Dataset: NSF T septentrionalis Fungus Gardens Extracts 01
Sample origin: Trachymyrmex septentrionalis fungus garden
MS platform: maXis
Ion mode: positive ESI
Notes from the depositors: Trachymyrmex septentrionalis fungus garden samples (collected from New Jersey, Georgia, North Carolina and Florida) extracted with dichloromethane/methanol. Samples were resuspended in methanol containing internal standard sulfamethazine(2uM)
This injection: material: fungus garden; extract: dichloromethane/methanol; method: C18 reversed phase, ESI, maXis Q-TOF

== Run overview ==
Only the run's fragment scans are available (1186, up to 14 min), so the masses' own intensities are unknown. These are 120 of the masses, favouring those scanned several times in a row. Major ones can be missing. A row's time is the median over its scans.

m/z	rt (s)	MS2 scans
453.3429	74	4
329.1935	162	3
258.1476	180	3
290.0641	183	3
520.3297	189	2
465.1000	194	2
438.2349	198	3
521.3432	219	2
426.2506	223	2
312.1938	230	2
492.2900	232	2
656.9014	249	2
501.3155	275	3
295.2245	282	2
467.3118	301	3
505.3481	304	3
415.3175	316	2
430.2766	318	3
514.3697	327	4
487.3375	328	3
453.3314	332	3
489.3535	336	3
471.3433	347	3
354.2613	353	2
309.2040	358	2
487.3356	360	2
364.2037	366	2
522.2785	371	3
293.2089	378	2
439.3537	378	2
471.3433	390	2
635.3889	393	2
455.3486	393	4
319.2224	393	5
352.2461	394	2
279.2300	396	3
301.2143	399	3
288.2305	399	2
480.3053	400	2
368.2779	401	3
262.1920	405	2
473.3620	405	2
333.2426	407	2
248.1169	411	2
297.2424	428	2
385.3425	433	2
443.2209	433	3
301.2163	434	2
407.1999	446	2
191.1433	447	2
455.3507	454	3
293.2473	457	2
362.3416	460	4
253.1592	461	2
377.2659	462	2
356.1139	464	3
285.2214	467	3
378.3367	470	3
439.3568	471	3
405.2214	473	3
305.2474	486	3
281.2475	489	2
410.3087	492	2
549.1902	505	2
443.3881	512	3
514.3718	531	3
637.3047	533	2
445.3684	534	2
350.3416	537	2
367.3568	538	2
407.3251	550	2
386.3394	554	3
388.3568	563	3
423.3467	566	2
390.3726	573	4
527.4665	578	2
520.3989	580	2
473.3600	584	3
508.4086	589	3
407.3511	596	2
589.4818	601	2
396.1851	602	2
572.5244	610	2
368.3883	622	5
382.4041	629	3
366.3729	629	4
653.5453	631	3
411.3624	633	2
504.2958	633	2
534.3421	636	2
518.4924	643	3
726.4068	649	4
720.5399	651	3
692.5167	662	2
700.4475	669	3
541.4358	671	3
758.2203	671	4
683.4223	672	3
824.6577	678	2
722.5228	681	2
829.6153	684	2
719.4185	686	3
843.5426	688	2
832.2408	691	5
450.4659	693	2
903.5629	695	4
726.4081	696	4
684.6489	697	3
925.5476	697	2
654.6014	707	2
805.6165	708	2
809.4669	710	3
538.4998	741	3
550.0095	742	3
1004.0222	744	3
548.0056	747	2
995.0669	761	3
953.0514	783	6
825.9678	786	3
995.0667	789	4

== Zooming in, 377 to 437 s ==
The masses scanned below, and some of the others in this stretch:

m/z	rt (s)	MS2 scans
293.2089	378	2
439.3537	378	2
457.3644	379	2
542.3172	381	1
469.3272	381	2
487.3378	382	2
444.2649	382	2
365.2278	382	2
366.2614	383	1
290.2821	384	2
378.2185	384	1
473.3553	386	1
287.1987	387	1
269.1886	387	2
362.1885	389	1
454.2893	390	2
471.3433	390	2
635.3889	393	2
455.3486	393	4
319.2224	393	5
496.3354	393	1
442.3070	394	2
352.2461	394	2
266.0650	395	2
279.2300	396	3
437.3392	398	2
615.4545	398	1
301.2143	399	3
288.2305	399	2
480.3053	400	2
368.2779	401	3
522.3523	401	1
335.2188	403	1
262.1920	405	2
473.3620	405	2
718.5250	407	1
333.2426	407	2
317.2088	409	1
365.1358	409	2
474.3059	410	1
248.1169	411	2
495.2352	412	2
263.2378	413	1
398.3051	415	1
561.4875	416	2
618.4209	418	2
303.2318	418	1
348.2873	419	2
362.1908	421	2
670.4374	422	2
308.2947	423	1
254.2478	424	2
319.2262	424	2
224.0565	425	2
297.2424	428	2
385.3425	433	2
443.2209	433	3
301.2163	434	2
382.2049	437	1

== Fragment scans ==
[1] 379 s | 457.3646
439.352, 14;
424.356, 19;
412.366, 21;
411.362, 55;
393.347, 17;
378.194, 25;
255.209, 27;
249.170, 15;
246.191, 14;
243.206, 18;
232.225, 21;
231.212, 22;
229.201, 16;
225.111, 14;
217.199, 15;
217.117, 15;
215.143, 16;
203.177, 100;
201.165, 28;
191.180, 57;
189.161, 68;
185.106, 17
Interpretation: Tentative composition C28H50NaO3+.

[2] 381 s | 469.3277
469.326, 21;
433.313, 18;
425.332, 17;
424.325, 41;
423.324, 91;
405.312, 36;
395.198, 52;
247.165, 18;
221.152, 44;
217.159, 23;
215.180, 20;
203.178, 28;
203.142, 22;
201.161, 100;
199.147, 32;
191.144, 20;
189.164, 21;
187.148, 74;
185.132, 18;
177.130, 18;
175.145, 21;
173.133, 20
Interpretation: Tentative composition C28H46NaO4+.
Annotated peaks: 469.326 = precursor | 423.324 = C27H44NaO2+ | 405.312 = C27H42NaO+ | 217.159 = C15H21O+ | 203.142 = C14H19O+ | 199.147 = C15H19+ | 189.164 = C14H21+ | 187.148 = C14H19+ | 185.132 = C14H17+

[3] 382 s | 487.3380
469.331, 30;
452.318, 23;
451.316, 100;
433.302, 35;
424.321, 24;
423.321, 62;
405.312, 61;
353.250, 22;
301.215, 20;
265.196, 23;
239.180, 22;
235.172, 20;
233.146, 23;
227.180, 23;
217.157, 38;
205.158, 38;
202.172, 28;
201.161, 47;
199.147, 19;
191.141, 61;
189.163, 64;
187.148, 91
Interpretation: Precursor loses 2 H2O to 451.316, CH2O2 + H2O to 423.321. No confident formula. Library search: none.

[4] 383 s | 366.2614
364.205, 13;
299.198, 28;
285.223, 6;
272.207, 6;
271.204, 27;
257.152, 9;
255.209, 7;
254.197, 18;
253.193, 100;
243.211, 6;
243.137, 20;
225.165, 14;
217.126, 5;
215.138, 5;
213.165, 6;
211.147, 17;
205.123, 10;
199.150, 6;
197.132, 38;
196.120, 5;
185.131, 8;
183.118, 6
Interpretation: Ion formula C21H36NO4+; adduct and structure open. This scan alone may not settle the call.

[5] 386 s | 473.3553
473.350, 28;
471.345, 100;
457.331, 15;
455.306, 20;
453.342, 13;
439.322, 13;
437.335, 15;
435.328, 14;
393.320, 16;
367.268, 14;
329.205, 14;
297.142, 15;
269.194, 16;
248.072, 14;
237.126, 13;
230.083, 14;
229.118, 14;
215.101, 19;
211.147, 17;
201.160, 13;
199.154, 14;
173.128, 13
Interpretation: Precursor loses 2 H2O to 437.335. No confident formula. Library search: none.

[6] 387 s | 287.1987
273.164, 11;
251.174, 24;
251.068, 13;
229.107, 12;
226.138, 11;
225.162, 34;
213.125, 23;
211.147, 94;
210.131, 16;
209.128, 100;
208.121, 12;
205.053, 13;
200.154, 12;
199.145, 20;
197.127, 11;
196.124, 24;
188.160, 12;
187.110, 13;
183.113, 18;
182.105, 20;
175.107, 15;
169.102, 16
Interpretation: Tentative composition C19H27O2+. This scan alone may not settle the call. Much of the strong signal is not assigned to this ion.

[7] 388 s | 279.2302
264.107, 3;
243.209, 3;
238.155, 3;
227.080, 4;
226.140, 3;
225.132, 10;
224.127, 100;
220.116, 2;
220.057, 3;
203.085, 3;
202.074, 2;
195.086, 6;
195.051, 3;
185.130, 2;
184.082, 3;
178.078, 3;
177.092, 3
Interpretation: Tentative composition C18H31O2+. Much of the strong signal is not assigned to this ion.

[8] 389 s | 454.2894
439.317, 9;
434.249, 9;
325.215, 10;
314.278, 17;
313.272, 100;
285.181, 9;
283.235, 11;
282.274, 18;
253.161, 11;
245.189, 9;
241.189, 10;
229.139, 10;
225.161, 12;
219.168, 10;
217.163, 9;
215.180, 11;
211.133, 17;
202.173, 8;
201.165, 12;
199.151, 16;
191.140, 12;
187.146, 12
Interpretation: Tentative composition C23H40N3O6+. The call may need more than this one scan.

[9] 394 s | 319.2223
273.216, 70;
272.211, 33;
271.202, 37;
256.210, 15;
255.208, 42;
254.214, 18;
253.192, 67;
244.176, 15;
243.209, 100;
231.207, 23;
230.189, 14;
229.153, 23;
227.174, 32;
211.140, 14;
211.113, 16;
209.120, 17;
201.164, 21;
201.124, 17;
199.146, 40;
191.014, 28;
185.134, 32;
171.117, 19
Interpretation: Precursor loses CH2O2 to 273.216. No confident formula. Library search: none.

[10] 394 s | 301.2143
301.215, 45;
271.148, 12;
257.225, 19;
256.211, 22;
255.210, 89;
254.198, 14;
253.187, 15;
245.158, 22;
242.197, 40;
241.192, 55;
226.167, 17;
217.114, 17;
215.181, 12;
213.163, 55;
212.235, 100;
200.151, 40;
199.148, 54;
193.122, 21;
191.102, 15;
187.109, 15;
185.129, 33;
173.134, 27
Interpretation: Tentative composition C20H29O2+. This scan alone may not settle the call. Much of the strong signal is not assigned to this ion.

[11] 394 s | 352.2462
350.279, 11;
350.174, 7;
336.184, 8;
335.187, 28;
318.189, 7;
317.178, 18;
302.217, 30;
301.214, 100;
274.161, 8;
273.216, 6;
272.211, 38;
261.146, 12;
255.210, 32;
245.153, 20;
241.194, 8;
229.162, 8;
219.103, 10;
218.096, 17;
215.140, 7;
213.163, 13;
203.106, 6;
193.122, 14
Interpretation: Tentative composition C20H34NO4+. This scan alone may not settle the call.

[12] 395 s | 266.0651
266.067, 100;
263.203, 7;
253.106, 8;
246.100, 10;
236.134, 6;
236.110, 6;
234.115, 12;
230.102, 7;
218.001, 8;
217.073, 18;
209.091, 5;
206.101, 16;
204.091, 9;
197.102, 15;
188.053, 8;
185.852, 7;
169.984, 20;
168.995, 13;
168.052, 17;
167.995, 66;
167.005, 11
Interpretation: Tentative composition C13H16NOS2+. This scan alone may not settle the call.

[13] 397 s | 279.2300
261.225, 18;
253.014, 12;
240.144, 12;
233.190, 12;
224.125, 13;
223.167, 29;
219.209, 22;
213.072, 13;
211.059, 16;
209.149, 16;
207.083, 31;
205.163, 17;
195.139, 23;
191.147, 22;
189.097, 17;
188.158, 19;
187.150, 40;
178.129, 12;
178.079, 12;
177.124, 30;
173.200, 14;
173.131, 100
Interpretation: Tentative composition C18H31O2+. This scan alone may not settle the call. Much of the strong signal is not assigned to this ion.

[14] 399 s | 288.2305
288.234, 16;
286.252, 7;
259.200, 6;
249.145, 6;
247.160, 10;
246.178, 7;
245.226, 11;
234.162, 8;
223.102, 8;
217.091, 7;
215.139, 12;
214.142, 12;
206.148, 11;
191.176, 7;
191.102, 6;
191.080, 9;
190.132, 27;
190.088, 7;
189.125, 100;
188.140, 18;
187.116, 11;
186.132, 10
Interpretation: Tentative composition C19H30NO+. This scan alone may not settle the call. Much of the strong signal is not assigned to this ion.

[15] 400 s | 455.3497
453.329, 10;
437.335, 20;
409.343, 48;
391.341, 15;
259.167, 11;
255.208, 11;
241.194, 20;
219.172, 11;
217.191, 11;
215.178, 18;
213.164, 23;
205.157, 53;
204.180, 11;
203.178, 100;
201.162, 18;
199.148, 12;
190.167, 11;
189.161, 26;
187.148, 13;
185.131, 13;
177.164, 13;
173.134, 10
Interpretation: Ion formula C30H47O3+; adduct and structure open. This scan alone may not settle the call.

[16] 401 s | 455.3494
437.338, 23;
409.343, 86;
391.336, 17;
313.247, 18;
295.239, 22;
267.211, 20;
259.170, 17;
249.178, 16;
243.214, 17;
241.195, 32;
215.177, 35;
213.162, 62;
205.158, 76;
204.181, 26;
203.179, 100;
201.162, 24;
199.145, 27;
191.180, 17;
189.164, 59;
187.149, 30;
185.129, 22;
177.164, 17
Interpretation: Ion formula C30H47O3+; adduct and structure open.

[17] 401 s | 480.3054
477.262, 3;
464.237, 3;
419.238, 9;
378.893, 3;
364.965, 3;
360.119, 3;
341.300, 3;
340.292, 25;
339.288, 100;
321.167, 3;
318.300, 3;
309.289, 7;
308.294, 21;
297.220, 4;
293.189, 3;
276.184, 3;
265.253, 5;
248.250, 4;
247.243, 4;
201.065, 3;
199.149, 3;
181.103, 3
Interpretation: [M+H]+ of LPE 18:1, C23H46NO7P (rule-based lipid annotation).
Annotated peaks: 339.288 = C21H39O3+ | 308.294 = C20H38NO+ | 265.253 = C18H33O+

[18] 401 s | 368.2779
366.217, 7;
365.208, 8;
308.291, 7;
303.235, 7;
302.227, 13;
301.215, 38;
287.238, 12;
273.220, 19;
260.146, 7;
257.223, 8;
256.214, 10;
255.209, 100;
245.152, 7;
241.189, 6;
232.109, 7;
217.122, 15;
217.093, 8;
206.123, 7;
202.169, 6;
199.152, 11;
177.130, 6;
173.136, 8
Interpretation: Tentative composition C21H38NO4+.

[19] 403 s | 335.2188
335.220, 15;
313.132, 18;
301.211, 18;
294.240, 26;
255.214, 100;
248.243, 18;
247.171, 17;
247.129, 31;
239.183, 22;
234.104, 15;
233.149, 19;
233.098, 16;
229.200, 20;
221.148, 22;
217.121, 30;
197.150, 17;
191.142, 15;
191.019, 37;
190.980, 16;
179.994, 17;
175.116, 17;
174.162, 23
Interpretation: Tentative composition C18H32NaO4+. This scan alone may not settle the call. Much of the strong signal is not assigned to this ion.

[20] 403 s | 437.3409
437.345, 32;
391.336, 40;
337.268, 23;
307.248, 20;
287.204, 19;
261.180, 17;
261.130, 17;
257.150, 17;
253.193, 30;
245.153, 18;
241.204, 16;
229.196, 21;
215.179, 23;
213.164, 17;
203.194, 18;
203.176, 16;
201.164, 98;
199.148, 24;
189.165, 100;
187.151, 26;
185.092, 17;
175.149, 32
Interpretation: Tentative composition C30H45O2+.

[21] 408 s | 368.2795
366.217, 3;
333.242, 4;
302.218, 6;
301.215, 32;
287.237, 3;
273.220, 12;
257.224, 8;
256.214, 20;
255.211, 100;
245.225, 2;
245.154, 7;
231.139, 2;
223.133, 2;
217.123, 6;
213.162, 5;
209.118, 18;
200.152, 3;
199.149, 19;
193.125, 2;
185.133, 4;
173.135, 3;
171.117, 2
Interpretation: Ion C21H38NO4+, likely [M+NH4]+ of C21H34O4; structure open.
Annotated peaks: 333.242 = C21H33O3+ | 301.215 = C20H29O2+ | 273.220 = C19H29O+ | 255.211 = C19H27+

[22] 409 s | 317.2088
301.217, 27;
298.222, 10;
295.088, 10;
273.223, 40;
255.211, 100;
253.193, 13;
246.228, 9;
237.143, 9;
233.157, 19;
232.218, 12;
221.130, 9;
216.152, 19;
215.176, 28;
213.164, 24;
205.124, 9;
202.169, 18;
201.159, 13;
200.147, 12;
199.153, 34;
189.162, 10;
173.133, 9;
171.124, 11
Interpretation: Precursor loses CH2O2 + H2O to 253.193. No confident formula. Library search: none.

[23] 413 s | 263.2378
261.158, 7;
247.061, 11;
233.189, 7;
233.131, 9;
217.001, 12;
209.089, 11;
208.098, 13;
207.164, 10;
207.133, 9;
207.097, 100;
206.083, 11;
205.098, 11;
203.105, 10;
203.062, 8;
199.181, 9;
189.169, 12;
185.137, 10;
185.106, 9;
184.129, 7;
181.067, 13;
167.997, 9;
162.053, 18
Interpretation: Tentative composition C18H31O+. May be an in-source fragment.

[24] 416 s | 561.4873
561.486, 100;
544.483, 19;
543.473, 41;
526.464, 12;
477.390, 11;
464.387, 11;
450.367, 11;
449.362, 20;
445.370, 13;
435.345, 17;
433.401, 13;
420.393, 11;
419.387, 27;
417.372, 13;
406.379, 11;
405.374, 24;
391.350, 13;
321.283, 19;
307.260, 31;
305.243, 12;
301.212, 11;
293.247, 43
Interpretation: Tentative composition C36H65O4+. This scan alone may not settle the call.

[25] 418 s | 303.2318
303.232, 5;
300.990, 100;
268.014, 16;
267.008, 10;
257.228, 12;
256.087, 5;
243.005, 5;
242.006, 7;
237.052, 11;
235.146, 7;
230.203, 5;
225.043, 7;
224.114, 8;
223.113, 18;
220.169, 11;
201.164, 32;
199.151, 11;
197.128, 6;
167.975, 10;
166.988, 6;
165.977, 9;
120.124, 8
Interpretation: Tentative composition C20H31O2+. Much of the strong signal is not assigned to this ion.

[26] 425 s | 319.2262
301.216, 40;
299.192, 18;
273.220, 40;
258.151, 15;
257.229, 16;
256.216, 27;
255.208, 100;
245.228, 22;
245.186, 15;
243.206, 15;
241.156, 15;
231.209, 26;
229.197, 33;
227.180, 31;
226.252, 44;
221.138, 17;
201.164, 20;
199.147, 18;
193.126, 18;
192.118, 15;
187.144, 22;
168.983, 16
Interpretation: Ion C20H31O3+, likely [M+H]+ of C20H30O3; structure open.

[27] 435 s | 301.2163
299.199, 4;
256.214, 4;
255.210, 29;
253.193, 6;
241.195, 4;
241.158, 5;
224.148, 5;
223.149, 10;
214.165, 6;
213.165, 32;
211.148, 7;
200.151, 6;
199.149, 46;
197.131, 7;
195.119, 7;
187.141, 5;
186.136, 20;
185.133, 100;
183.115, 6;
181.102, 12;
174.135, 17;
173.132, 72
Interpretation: Ion C20H29O2+, likely [M+H]+ of C20H28O2; structure open.
Ranked candidates for C20H28O2 [M+H]+: dehydroabietic acid, CC(C)c1ccc2c(c1)CCC1C(C)(C(=O)O)CCCC21C, p=0.12 | CC(C)c1ccc2c(c1)CC(O)C1C(C)(C=O)CCCC21C, p=0.04 | CC(C)c1ccc2c(c1)CCC1C2(C)CCC(O)C1(C)C=O, p=0.04 | none of these, p=0.80
Annotated peaks: 255.210 = C19H27+ | 241.158 = C17H21O+ | 223.149 = C17H19+ | 213.165 = C16H21+ | 211.148 = C16H19+ | 185.133 = C14H17+ | 173.132 = C13H17+

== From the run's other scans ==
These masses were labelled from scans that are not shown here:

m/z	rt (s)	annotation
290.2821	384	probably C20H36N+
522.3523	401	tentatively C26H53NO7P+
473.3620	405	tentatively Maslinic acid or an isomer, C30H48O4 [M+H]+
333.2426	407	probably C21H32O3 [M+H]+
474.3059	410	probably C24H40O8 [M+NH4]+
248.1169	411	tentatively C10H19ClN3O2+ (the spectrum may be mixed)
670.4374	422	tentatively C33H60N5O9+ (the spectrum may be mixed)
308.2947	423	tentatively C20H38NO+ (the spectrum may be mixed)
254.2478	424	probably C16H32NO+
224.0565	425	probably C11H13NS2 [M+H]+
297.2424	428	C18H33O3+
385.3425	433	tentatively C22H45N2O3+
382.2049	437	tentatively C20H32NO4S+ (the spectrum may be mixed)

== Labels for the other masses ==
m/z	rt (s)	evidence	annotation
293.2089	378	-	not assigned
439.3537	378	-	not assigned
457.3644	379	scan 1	tentatively C28H50NaO3+
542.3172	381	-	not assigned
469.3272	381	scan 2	tentatively C28H46NaO4+
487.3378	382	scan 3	not assigned
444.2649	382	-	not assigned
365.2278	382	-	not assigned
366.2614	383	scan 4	probably C21H36NO4+
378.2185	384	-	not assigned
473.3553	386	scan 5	not assigned
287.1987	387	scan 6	tentatively C19H27O2+ (the spectrum may be mixed)
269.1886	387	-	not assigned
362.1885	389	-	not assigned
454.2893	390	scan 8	tentatively C23H40N3O6+
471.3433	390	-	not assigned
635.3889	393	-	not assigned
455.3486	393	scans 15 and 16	probably C30H47O3+
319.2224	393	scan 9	not assigned
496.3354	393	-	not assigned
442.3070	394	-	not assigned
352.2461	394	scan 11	tentatively C20H34NO4+
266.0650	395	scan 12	tentatively C13H16NOS2+
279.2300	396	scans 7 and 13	tentatively C18H31O2+ (the spectrum may be mixed)
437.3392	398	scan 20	tentatively C30H45O2+
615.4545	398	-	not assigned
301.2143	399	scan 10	tentatively C20H29O2+ (the spectrum may be mixed)
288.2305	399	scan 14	tentatively C19H30NO+ (the spectrum may be mixed)
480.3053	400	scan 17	LPE 18:1, C23H46NO7P [M+H]+
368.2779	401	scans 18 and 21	probably C21H34O4 [M+NH4]+
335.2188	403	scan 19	tentatively C18H32NaO4+ (the spectrum may be mixed)
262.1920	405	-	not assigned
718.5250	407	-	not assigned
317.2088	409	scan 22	not assigned
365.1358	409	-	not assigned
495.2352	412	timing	probably [M+K]+ of the molecule that gives 474.3059 (C24H40O8)
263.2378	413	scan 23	tentatively C18H31O+
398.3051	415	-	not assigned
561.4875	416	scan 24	tentatively C36H65O4+
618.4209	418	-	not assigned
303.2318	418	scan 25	tentatively C20H31O2+ (the spectrum may be mixed)
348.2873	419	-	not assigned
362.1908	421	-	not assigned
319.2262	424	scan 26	probably C20H30O3 [M+H]+
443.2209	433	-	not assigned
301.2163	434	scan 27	probably C20H28O2 [M+H]+

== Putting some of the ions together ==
- At 410 s, 2 masses probably come from one molecule, C24H40O8: 474.3059 [M+NH4]+ and 495.2352 [M+K]+.